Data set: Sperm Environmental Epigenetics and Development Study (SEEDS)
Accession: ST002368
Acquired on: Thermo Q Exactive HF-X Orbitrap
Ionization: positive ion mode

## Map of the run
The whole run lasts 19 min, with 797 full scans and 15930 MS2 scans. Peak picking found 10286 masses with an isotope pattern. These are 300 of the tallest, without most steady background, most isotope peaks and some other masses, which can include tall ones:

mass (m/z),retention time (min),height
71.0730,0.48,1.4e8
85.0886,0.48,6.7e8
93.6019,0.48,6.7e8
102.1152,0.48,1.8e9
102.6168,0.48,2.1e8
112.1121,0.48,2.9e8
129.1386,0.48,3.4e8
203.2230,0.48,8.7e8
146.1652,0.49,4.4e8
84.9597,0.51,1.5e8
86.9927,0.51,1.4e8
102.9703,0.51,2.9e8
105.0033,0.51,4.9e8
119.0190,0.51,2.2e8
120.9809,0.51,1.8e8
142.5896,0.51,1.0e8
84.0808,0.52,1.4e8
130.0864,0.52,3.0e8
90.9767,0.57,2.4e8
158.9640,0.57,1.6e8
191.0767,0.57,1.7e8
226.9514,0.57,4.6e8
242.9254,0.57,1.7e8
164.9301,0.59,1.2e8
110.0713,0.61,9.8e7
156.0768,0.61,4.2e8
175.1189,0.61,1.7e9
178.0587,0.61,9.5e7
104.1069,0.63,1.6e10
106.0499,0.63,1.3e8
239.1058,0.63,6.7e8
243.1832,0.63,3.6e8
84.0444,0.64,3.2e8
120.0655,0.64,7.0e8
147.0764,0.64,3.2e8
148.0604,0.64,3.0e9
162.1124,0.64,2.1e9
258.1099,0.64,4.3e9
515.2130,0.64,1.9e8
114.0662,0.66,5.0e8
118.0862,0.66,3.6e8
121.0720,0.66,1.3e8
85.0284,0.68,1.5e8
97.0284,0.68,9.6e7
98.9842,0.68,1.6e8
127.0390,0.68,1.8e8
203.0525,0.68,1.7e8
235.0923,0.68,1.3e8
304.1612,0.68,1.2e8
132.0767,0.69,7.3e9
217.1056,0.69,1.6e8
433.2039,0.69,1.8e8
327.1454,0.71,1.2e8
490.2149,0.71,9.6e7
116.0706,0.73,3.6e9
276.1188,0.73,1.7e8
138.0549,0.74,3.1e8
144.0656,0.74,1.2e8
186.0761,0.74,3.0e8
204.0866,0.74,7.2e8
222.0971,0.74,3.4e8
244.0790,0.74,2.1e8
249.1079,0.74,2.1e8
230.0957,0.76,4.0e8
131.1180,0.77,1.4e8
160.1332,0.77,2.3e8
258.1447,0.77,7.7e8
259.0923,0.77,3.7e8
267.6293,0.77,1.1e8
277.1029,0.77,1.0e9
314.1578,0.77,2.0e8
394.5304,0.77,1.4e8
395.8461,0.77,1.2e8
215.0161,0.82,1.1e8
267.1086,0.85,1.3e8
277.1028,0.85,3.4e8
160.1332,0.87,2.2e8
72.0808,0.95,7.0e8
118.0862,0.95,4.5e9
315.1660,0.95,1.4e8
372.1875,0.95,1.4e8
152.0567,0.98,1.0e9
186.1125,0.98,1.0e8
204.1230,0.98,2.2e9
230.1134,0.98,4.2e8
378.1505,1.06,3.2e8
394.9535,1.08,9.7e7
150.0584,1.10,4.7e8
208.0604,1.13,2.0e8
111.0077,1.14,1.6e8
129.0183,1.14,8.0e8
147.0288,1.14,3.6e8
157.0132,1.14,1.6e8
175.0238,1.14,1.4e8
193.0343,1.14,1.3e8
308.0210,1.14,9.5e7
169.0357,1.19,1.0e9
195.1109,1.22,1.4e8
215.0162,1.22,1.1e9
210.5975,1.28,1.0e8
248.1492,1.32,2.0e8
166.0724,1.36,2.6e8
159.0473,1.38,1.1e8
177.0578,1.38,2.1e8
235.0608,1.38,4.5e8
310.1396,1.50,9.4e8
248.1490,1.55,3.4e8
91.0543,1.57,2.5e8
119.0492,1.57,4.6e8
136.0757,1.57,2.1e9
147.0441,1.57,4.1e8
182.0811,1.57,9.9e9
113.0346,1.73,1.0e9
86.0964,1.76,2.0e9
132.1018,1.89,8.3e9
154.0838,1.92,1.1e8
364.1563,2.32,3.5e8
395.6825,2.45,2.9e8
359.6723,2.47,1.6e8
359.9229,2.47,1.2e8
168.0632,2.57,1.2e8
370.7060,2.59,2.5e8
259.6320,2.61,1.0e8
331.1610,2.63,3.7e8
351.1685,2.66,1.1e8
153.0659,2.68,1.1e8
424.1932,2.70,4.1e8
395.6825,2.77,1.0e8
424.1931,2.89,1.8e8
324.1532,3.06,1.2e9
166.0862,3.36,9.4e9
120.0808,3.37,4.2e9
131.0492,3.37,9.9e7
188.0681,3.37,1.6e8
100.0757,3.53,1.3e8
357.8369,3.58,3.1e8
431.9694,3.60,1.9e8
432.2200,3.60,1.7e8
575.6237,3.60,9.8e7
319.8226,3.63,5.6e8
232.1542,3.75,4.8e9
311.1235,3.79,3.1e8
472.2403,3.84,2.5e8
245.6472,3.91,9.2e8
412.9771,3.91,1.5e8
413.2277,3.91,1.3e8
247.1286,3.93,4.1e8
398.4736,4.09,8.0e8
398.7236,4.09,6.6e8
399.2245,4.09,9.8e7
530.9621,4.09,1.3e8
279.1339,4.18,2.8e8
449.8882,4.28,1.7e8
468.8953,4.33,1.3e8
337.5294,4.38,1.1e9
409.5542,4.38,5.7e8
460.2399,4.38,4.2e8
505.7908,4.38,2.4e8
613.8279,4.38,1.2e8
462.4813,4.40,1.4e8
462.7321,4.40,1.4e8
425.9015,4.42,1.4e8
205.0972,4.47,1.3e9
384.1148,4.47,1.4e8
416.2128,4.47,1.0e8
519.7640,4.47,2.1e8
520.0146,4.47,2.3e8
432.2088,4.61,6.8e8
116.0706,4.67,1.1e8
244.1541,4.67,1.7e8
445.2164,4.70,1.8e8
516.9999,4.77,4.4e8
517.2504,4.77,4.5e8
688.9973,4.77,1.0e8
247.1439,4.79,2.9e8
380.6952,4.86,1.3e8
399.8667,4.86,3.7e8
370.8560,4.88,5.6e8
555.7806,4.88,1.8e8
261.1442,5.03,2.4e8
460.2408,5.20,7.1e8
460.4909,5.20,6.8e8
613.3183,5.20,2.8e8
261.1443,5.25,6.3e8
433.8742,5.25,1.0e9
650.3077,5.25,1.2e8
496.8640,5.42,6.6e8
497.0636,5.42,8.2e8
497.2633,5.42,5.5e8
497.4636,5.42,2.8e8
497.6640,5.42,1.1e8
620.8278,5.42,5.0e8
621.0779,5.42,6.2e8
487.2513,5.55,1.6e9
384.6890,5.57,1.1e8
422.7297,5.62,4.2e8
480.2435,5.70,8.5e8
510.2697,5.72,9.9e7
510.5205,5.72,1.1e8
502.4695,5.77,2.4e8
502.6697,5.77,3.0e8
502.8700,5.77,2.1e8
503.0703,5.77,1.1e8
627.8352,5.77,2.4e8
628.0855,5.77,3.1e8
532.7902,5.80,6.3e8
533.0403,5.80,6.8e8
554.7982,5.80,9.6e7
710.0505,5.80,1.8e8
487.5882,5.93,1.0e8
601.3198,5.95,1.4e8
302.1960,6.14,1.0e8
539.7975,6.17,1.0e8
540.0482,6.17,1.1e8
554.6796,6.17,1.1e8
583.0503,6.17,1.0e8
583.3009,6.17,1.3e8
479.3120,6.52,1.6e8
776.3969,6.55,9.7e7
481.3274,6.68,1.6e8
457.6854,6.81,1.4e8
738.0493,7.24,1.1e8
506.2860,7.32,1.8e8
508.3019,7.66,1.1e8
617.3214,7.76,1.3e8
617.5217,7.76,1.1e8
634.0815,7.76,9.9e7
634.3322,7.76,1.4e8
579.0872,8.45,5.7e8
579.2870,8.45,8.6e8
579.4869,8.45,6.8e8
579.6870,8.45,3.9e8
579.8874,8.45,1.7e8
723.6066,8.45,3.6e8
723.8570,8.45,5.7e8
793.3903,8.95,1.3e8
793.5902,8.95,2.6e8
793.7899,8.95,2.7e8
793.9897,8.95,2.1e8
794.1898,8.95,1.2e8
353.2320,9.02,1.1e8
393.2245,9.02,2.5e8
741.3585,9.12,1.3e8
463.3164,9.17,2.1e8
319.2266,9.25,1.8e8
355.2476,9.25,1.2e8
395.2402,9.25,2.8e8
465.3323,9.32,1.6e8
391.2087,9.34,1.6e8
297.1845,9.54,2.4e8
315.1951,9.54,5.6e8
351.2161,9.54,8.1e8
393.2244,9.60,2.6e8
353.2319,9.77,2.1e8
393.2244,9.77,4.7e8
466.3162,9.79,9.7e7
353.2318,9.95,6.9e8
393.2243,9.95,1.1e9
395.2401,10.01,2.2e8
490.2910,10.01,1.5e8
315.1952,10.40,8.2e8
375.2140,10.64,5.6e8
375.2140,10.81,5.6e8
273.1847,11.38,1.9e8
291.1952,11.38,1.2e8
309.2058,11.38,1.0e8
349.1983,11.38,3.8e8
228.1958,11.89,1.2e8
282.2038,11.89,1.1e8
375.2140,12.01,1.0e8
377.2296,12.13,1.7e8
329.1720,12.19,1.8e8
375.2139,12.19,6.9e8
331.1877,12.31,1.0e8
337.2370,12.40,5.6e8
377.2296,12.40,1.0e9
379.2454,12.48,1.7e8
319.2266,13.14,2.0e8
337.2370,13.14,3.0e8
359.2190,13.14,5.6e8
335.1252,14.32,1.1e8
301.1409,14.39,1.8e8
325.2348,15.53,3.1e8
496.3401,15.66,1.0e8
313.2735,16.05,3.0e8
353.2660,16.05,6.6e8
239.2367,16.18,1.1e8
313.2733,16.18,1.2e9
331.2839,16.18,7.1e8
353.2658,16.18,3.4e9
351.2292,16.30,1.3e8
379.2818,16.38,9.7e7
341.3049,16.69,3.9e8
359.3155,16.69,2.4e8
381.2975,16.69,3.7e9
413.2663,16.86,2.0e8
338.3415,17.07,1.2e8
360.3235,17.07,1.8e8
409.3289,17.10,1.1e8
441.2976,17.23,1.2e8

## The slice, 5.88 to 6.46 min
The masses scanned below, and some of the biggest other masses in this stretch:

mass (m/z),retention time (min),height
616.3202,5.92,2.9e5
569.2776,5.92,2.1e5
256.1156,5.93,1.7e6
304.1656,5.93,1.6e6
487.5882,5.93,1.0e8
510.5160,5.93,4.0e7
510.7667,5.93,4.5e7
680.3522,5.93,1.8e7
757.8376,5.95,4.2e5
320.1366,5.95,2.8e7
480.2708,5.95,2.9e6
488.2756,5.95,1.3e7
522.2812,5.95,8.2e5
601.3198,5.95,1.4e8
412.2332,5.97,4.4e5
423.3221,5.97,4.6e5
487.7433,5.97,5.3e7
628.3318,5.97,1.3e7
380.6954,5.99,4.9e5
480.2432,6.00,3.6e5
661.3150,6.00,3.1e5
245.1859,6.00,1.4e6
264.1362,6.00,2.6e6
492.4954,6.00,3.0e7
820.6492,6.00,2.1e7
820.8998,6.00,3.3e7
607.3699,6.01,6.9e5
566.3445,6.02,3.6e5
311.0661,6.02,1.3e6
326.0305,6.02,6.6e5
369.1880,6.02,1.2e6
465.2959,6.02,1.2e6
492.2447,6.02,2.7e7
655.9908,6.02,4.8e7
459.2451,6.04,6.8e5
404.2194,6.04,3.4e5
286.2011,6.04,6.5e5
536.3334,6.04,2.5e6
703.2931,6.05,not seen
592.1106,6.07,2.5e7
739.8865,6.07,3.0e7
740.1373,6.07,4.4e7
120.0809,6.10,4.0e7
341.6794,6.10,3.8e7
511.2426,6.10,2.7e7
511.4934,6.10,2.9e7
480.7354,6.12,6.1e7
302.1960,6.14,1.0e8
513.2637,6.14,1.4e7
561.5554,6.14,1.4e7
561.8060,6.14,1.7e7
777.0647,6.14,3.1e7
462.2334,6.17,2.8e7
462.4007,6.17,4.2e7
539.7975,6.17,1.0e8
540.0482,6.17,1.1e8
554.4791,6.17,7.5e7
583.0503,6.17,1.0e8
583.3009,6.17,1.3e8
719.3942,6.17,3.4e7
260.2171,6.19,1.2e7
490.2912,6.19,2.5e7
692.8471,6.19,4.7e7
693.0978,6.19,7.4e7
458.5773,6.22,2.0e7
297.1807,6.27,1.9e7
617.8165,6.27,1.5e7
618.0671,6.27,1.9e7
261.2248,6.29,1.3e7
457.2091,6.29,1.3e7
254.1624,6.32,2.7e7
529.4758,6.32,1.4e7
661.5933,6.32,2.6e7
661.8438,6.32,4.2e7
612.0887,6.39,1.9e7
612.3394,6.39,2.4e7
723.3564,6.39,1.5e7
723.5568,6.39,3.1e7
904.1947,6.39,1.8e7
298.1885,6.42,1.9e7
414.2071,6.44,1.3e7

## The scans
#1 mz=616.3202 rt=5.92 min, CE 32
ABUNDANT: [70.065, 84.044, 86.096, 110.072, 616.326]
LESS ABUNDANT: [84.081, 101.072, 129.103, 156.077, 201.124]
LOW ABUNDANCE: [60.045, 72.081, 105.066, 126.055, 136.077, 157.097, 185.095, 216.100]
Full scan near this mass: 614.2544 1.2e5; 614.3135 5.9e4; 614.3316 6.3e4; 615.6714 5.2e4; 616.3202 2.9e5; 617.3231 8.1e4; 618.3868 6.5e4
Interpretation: Fragments with one fitting formula: 157.097 C7H13N2O2+, 126.055 C6H8NO2+, 110.072 C5H8N3+, 105.066 C3H9N2O2+, 86.096 C5H12N+, 84.081 C5H10N+, 84.044 C4H6NO+, 72.081 C4H10N+, 70.065 C4H8N+, 60.045 C2H6NO+.

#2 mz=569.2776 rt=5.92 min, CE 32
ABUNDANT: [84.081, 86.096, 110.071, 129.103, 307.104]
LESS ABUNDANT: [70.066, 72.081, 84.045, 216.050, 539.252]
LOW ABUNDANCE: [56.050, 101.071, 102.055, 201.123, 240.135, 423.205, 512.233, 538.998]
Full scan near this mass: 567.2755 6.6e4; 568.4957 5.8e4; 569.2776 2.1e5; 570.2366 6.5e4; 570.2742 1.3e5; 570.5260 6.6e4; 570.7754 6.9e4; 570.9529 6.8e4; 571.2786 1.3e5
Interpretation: Fragments with one fitting formula: 129.103 C6H13N2O+, 110.071 C5H8N3+, 102.055 C4H8NO2+, 101.071 C4H9N2O+, 86.096 C5H12N+, 84.081 C5H10N+, 84.045 C4H6NO+, 72.081 C4H10N+, 70.066 C4H8N+.

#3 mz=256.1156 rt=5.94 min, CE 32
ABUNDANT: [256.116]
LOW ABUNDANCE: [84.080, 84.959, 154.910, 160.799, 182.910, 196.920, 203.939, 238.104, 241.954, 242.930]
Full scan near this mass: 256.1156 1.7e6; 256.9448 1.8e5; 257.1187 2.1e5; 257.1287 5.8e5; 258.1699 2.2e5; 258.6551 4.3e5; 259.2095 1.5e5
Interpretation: Composition C10H19NNaO5+; not identified further. This ion alone may not settle the call.

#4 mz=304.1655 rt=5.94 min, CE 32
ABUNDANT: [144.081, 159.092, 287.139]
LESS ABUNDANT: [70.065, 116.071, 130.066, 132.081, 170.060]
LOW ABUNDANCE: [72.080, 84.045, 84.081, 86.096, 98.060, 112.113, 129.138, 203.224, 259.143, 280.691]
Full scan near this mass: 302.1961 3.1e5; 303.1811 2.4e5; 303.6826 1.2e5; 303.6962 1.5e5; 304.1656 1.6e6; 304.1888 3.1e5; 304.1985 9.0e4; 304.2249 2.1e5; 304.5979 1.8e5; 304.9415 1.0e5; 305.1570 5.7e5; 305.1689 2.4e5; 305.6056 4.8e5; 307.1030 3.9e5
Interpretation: [M+H]+ of C16H21N3O3; probably tryptophylvaline, CC(C)C(NC(=O)C(N)Cc1c[nH]c2ccccc12)C(=O)O or a near isomer.
Assigned peaks:
- m/z 70.065 C4H8N+
- m/z 72.080 C4H10N+
- m/z 84.045 C4H6NO+
- m/z 84.081 C5H10N+
- m/z 112.113 C7H14N+ (loss of C9H8N2O3)
- m/z 116.071 C5H10NO2+ (loss of C11H12N2O)
- m/z 129.138 C7H17N2+ (loss of C9H5NO3)
- m/z 130.066 C9H8N+ (loss of C7H14N2O3)
- m/z 132.081 C9H10N+ (loss of C7H12N2O3)
- m/z 144.081 C10H10N+ (loss of C6H12N2O3)
- m/z 159.092 C10H11N2+ (loss of C6H11NO3)
- m/z 170.060 C11H8NO+ (loss of C5H14N2O2)
- m/z 287.139 C16H19N2O3+ (loss of NH3)

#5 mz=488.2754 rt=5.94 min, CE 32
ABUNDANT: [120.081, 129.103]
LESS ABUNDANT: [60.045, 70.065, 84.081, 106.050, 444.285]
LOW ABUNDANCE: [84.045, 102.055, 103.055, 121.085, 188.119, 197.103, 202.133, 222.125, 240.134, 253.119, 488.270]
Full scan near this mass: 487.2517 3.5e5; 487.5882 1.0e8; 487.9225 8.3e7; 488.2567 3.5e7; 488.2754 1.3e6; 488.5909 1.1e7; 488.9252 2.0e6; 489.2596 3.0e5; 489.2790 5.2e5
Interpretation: Tentative formulas, best first: C26H38N3O6+ 0.58. If right, neutral C26H37N3O6, [M+H]+. If C26H38N3O6+: peaks explained: 444.285 C25H38N3O4+, 253.119 C12H17N2O4+, 240.134 C11H18N3O3+, 129.103 C6H13N2O+, 120.081 C8H10N+, 106.050 C3H8NO3+, 102.055 C4H8NO2+, 84.081 C5H10N+, 84.045 C4H6NO+, 70.065 C4H8N+, 60.045 C2H6NO+. The spectrum may be mixed.

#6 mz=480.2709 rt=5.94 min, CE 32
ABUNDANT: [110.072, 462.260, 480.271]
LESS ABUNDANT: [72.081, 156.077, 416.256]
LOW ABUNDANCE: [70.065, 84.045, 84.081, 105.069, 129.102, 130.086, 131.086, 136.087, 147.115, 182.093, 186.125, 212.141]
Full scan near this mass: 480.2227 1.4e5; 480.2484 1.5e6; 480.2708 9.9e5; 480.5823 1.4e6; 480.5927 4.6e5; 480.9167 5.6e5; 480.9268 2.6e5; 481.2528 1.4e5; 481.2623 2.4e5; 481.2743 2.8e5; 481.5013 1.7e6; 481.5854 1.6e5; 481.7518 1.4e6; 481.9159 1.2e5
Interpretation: Tentative formulas, best first: C24H38N3O7+ 0.83. If right, neutral C24H37N3O7, [M+H]+. If C24H38N3O7+: fragment formulas: 462.260 C24H36N3O6+, 416.256 C23H34N3O4+, 156.077 C6H10N3O2+, 136.087 C7H10N3+, 131.086 C10H11+, 129.102 C6H13N2O+, 110.072 C5H8N3+, 84.081 C5H10N+, 72.081 C4H10N+. Neutral losses: H2O to 462.260. The spectrum may be mixed.

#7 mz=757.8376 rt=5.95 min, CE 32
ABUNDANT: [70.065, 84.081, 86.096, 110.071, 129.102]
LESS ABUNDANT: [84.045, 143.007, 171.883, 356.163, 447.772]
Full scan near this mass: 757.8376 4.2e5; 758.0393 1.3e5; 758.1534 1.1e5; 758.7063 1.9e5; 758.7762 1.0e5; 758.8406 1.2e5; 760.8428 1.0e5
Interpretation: Fragments with one fitting formula: 129.102 C6H13N2O+, 110.071 C5H8N3+, 86.096 C5H12N+, 84.081 C5H10N+, 84.045 C4H6NO+, 70.065 C4H8N+.

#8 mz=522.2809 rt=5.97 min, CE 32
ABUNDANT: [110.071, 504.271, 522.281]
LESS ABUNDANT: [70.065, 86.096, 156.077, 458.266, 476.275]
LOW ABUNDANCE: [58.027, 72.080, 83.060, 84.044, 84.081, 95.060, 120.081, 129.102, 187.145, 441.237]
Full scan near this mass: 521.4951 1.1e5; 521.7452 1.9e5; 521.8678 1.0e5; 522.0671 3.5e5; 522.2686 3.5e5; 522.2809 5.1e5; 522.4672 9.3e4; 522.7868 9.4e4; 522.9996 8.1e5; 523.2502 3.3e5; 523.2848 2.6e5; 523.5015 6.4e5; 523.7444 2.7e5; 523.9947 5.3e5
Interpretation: C26H40N3O8+; most likely C26H39N3O8 as [M+H]+. No structure assigned. The spectrum may be mixed.
Assigned peaks:
- m/z 70.065 C4H8N+
- m/z 72.080 C4H10N+
- m/z 83.060 C4H7N2+
- m/z 84.044 C4H6NO+
- m/z 84.081 C5H10N+
- m/z 86.096 C5H12N+
- m/z 95.060 C5H7N2+
- m/z 110.071 C5H8N3+
- m/z 120.081 C8H10N+
- m/z 129.102 C6H13N2O+
- m/z 156.077 C6H10N3O2+
- m/z 187.145 C9H19N2O2+
- m/z 458.266 C25H36N3O5+ (loss of CH2O2 + H2O)
- m/z 476.275 C25H38N3O6+ (loss of CH2O2)
- m/z 504.271 C26H38N3O7+ (loss of H2O)
- m/z 522.281 C26H40N3O8+ precursor

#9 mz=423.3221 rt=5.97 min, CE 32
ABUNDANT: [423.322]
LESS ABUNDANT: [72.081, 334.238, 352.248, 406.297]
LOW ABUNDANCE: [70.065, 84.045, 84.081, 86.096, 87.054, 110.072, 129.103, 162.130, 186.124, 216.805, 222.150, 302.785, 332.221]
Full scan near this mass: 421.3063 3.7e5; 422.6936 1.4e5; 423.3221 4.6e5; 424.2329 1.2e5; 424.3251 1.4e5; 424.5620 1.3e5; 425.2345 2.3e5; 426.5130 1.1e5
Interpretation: Composition C24H43N2O4+; not identified further.
Assigned peaks:
- m/z 70.065 C4H8N+
- m/z 72.081 C4H10N+
- m/z 84.045 C4H6NO+
- m/z 84.081 C5H10N+
- m/z 86.096 C5H12N+
- m/z 129.103 C6H13N2O+
- m/z 222.150 C13H20NO2+
- m/z 334.238 C20H32NO3+ (loss of C4H11NO)
- m/z 352.248 C20H34NO4+ (loss of C4H9N)
- m/z 423.322 C24H43N2O4+ precursor

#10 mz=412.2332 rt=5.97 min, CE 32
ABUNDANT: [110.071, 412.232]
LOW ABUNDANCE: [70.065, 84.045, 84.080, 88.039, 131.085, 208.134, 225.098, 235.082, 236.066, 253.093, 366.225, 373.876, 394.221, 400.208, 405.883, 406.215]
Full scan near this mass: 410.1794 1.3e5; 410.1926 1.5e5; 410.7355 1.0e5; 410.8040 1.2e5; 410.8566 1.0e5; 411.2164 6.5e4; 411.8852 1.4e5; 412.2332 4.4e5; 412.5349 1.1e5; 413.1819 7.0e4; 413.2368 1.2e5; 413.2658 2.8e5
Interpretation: Tentative composition C21H34NO7+. This scan alone may not settle the call.

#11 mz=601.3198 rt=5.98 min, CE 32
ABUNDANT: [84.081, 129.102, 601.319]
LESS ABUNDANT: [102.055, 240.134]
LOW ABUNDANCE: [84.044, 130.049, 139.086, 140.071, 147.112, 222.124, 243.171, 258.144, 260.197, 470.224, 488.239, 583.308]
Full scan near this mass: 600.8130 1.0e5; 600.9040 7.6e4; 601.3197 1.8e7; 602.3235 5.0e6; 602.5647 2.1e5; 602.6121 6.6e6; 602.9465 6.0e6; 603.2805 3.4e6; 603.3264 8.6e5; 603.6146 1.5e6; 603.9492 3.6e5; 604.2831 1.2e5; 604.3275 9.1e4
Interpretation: C26H45N6O10+; most likely C26H44N6O10 as [M+H]+. No structure assigned.
Assigned peaks:
- m/z 84.044 C4H6NO+
- m/z 84.081 C5H10N+
- m/z 102.055 C4H8NO2+
- m/z 129.102 C6H13N2O+
- m/z 240.134 C11H18N3O3+
- m/z 260.197 C12H26N3O3+
- m/z 601.319 C26H45N6O10+ precursor

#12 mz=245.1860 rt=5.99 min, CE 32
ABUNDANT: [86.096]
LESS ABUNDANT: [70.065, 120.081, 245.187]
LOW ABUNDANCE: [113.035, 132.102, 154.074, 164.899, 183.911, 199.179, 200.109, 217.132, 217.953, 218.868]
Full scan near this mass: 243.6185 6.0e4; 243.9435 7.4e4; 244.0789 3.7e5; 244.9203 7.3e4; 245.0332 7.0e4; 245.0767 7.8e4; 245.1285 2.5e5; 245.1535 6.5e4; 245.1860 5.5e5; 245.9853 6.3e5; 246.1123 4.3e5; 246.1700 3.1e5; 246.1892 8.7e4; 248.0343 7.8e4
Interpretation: [M+H]+ of C12H24N2O3; probably H-Ile-Leu-OH, CCC(C)C(N)C(=O)NC(CC(C)C)C(=O)O or a near isomer.
Assigned peaks:
- m/z 70.065 C4H8N+ (loss of C8H17NO3)
- m/z 86.096 C5H12N+ (loss of C7H13NO3)
- m/z 113.035 C4H5N2O2+
- m/z 120.081 C8H10N+
- m/z 132.102 C6H14NO2+ (loss of C6H11NO)
- m/z 245.187 C12H25N2O3+ precursor

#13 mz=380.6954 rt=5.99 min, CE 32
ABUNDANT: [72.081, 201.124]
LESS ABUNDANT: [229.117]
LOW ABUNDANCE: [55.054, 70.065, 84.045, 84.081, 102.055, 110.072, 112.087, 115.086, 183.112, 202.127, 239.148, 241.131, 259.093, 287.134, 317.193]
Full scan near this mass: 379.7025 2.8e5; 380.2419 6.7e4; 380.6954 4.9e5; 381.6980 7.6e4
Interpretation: Fragments with one fitting formula: 102.055 C4H8NO2+, 84.081 C5H10N+, 84.045 C4H6NO+, 72.081 C4H10N+, 70.065 C4H8N+, 55.054 C4H7+.

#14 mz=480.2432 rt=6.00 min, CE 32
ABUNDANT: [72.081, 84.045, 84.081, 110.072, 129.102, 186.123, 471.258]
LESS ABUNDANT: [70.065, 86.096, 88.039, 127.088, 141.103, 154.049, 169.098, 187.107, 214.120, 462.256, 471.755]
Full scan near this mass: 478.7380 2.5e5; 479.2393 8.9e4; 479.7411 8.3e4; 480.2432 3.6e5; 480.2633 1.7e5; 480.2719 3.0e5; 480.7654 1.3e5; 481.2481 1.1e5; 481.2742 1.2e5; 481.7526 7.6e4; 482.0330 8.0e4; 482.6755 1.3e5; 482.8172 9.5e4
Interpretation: Fragments with one fitting formula: 129.102 C6H13N2O+, 88.039 C3H6NO2+, 86.096 C5H12N+, 84.081 C5H10N+, 84.045 C4H6NO+, 72.081 C4H10N+, 70.065 C4H8N+. The spectrum may be mixed.

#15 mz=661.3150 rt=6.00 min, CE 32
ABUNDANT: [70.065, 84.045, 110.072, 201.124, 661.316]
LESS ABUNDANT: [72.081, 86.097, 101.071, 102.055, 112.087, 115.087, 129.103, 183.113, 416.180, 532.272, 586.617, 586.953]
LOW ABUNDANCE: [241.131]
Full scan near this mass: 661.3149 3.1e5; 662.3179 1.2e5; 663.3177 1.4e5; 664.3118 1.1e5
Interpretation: Tentative formulas, best first: C26H45N8O12+ 0.27. Neutral losses: C5H7NO3 to 532.272. Fragments with one fitting formula: 129.103 C6H13N2O+, 115.087 C5H11N2O+, 112.087 C5H10N3+, 110.072 C5H8N3+, 102.055 C4H8NO2+, 101.071 C4H9N2O+, 86.097 C5H12N+, 84.045 C4H6NO+, 72.081 C4H10N+, 70.065 C4H8N+.

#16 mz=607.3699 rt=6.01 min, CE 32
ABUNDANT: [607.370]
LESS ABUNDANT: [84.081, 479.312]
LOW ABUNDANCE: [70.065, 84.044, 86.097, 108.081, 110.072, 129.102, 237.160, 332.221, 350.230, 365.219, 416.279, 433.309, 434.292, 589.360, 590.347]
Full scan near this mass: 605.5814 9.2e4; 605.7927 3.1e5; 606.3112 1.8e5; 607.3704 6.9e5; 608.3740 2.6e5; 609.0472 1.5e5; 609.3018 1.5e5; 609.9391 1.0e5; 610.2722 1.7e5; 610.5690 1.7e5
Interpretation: Tentative formulas, best first: C31H51N4O8+ 0.86. If right, neutral C31H50N4O8, [M+H]+. If C31H51N4O8+: fragments: 589.360 C31H49N4O7+, 479.312 C26H43N2O6+, 350.230 C15H32N3O6+, 332.221 C20H30NO3+, 237.160 C13H21N2O2+, 129.102 C6H13N2O+, 110.072 C5H8N3+, 108.081 C7H10N+, 86.097 C5H12N+, 84.081 C5H10N+, 84.044 C4H6NO+, 70.065 C4H8N+. Neutral losses: H2O to 589.360.

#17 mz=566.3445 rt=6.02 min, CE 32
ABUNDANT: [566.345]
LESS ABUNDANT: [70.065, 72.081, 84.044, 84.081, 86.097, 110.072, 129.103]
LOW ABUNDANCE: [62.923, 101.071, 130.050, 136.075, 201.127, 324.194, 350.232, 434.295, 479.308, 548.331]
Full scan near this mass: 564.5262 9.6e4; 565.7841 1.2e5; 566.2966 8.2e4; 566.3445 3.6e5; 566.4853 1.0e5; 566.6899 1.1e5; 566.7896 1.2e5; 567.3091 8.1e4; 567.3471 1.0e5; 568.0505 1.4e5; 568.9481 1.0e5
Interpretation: Tentative formulas, best first: C29H48N3O8+ 0.21. Fragments with one fitting formula: 130.050 C5H8NO3+, 110.072 C5H8N3+, 101.071 C4H9N2O+, 86.097 C5H12N+, 84.081 C5H10N+, 84.044 C4H6NO+, 72.081 C4H10N+, 70.065 C4H8N+. The spectrum may be mixed.

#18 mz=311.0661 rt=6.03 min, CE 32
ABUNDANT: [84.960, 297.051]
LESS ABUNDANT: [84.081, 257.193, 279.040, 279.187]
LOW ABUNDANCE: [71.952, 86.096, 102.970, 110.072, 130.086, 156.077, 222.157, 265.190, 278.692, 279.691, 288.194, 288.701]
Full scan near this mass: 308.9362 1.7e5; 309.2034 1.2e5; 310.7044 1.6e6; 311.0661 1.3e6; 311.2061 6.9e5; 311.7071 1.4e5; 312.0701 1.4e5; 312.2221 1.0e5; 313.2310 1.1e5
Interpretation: Likely inorganic or metal-containing ion. The spectrum may be mixed.

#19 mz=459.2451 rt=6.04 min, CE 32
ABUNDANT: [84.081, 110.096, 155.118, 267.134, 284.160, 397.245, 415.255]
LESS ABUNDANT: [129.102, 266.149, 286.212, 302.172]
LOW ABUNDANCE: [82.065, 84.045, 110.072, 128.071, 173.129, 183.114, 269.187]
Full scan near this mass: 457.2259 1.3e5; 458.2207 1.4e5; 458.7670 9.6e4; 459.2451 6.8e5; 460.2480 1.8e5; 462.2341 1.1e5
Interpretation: Tentative formulas, best first: C20H35N4O8+ 0.37. Neutral losses: CO2 to 415.255. Fragments with one fitting formula: 173.129 C8H17N2O2+, 155.118 C8H15N2O+, 129.102 C6H13N2O+, 110.096 C7H12N+, 84.081 C5H10N+, 84.045 C4H6NO+, 82.065 C5H8N+.

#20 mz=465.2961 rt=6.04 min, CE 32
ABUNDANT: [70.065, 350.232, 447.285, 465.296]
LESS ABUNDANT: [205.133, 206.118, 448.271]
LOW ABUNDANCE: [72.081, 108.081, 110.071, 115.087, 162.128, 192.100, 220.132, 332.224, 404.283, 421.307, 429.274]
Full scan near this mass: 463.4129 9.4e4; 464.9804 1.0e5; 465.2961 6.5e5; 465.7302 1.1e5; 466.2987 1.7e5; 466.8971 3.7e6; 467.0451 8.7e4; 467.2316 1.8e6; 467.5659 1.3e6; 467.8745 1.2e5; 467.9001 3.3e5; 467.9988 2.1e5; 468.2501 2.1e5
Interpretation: Tentative composition C25H41N2O6+.
Assigned peaks:
- m/z 70.065 C4H8N+
- m/z 72.081 C4H10N+
- m/z 108.081 C7H10N+
- m/z 115.087 C5H11N2O+
- m/z 162.128 C11H16N+
- m/z 205.133 C12H17N2O+
- m/z 206.118 C12H16NO2+
- m/z 350.232 C20H32NO4+ (loss of C5H9NO2)
- m/z 421.307 C24H41N2O4+ (loss of CO2)
- m/z 429.274 C25H37N2O4+ (loss of 2 H2O)
- m/z 447.285 C25H39N2O5+ (loss of H2O)
- m/z 448.271 C25H38NO6+ (loss of NH3)
- m/z 465.296 C25H41N2O6+ precursor

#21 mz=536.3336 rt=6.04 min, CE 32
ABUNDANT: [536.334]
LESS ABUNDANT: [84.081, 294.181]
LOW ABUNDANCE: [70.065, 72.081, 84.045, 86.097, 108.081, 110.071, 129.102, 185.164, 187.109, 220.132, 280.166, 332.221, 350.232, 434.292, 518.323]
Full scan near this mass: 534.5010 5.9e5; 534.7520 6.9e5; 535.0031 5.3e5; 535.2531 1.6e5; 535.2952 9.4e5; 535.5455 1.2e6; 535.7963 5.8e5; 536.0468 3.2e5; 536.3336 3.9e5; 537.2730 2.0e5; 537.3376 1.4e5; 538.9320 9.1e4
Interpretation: Tentative formulas, best first: C28H46N3O7+ 0.68. If right, neutral C28H45N3O7, [M+H]+. If C28H46N3O7+: fragment formulas: 518.323 C28H44N3O6+, 434.292 C25H40NO5+, 350.232 C20H32NO4+, 332.221 C20H30NO3+, 294.181 C15H24N3O3+, 280.166 C14H22N3O3+, 187.109 C8H15N2O3+, 185.164 C10H21N2O+, 129.102 C6H13N2O+, 110.071 C5H8N3+, 108.081 C7H10N+, 86.097 C5H12N+, 84.081 C5H10N+, 84.045 C4H6NO+, 72.081 C4H10N+, 70.065 C4H8N+. The spectrum may be mixed.

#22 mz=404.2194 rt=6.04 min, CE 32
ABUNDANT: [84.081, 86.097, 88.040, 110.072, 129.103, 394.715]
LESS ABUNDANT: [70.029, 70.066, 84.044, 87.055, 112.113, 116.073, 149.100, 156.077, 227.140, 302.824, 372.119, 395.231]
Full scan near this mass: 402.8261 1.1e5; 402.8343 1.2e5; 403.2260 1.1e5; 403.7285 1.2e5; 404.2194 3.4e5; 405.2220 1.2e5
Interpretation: Fragments with one fitting formula: 112.113 C7H14N+, 110.072 C5H8N3+, 88.040 C3H6NO2+, 87.055 C3H7N2O+, 86.097 C5H12N+, 84.081 C5H10N+, 84.044 C4H6NO+, 70.066 C4H8N+, 70.029 C3H4NO+.

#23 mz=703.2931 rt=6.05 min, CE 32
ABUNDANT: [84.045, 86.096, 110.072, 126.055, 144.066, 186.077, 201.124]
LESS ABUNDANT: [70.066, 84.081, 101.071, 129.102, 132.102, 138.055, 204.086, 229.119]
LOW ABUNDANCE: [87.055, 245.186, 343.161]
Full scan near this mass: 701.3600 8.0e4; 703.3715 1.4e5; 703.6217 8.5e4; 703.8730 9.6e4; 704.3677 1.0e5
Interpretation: Fragments with one fitting formula: 144.066 C6H10NO3+, 138.055 C7H8NO2+, 132.102 C6H14NO2+, 129.102 C6H13N2O+, 126.055 C6H8NO2+, 110.072 C5H8N3+, 101.071 C4H9N2O+, 87.055 C3H7N2O+, 86.096 C5H12N+, 84.081 C5H10N+, 84.045 C4H6NO+, 70.066 C4H8N+.

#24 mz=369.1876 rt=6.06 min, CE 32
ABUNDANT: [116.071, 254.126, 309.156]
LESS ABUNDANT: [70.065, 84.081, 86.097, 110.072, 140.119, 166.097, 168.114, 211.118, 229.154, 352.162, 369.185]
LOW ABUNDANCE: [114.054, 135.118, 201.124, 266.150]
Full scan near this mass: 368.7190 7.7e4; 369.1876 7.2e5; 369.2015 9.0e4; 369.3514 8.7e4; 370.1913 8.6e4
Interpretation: Tentative formulas, best first: C15H25N6O5+ 0.47; C14H29N2O9+ 0.34. Neutral losses: NH3 to 352.162. Fragments with one fitting formula: 166.097 C8H12N3O+, 116.071 C5H10NO2+, 110.072 C5H8N3+, 86.097 C5H12N+, 84.081 C5H10N+, 70.065 C4H8N+.

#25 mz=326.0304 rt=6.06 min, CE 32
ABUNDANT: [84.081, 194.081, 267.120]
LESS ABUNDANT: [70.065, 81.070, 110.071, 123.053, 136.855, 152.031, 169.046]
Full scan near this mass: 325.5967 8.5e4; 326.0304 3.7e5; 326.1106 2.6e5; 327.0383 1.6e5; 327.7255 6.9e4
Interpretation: Fragments with one fitting formula: 110.071 C5H8N3+, 84.081 C5H10N+, 81.070 C6H9+, 70.065 C4H8N+.

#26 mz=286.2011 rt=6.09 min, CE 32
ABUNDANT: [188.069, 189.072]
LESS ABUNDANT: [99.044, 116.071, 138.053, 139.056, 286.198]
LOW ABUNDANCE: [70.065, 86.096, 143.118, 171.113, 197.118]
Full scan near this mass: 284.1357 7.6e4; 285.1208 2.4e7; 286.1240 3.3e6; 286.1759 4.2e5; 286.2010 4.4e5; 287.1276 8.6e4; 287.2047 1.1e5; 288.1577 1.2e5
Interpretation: Tentative composition C15H28NO4+. This scan alone may not settle the call. The spectrum may be mixed.

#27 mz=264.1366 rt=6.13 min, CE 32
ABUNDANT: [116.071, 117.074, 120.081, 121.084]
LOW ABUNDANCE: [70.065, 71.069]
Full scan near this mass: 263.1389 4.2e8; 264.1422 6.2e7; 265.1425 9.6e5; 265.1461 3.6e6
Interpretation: Fragments with one fitting formula: 120.081 C8H10N+, 116.071 C5H10NO2+, 70.065 C4H8N+. The spectrum may be mixed.

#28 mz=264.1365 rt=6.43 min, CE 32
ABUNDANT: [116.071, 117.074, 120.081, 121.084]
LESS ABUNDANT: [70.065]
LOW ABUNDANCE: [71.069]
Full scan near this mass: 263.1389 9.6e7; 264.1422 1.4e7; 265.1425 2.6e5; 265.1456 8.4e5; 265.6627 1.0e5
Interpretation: Fragments with one fitting formula: 120.081 C8H10N+, 116.071 C5H10NO2+, 70.065 C4H8N+. The spectrum may be mixed.

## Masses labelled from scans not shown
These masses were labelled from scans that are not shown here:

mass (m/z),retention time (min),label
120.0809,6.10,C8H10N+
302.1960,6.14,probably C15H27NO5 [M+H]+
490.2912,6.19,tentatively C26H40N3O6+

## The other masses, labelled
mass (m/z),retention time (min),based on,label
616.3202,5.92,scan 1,no label
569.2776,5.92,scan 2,no label
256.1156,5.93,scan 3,probably C10H19NNaO5+
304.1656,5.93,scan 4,"likely tryptophylvaline or an isomer, C16H21N3O3 [M+H]+"
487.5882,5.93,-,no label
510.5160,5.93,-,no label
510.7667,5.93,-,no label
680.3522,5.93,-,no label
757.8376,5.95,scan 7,no label
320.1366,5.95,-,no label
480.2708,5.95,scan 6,no label
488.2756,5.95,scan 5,no label
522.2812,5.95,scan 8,probably C26H39N3O8 [M+H]+ (the spectrum may be mixed)
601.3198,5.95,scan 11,probably C26H44N6O10 [M+H]+
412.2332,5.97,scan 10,tentatively C21H34NO7+
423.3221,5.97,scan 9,C24H43N2O4+
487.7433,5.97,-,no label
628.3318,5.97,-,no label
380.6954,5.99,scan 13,no label
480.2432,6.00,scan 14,no label
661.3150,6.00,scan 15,no label
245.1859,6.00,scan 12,"likely H-Ile-Leu-OH or an isomer, C12H24N2O3 [M+H]+"
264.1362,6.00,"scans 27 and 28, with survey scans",probably an isotope peak of 263.1389
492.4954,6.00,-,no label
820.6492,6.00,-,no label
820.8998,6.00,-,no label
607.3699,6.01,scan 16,no label
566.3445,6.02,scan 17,no label
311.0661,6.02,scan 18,probably an inorganic or metal-containing ion
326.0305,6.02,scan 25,no label
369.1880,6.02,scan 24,no label
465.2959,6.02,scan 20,tentatively C25H41N2O6+
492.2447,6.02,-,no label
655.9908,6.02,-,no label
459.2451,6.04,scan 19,no label
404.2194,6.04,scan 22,no label
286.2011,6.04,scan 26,tentatively C15H28NO4+ (the spectrum may be mixed)
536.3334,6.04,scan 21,no label
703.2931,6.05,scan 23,no label
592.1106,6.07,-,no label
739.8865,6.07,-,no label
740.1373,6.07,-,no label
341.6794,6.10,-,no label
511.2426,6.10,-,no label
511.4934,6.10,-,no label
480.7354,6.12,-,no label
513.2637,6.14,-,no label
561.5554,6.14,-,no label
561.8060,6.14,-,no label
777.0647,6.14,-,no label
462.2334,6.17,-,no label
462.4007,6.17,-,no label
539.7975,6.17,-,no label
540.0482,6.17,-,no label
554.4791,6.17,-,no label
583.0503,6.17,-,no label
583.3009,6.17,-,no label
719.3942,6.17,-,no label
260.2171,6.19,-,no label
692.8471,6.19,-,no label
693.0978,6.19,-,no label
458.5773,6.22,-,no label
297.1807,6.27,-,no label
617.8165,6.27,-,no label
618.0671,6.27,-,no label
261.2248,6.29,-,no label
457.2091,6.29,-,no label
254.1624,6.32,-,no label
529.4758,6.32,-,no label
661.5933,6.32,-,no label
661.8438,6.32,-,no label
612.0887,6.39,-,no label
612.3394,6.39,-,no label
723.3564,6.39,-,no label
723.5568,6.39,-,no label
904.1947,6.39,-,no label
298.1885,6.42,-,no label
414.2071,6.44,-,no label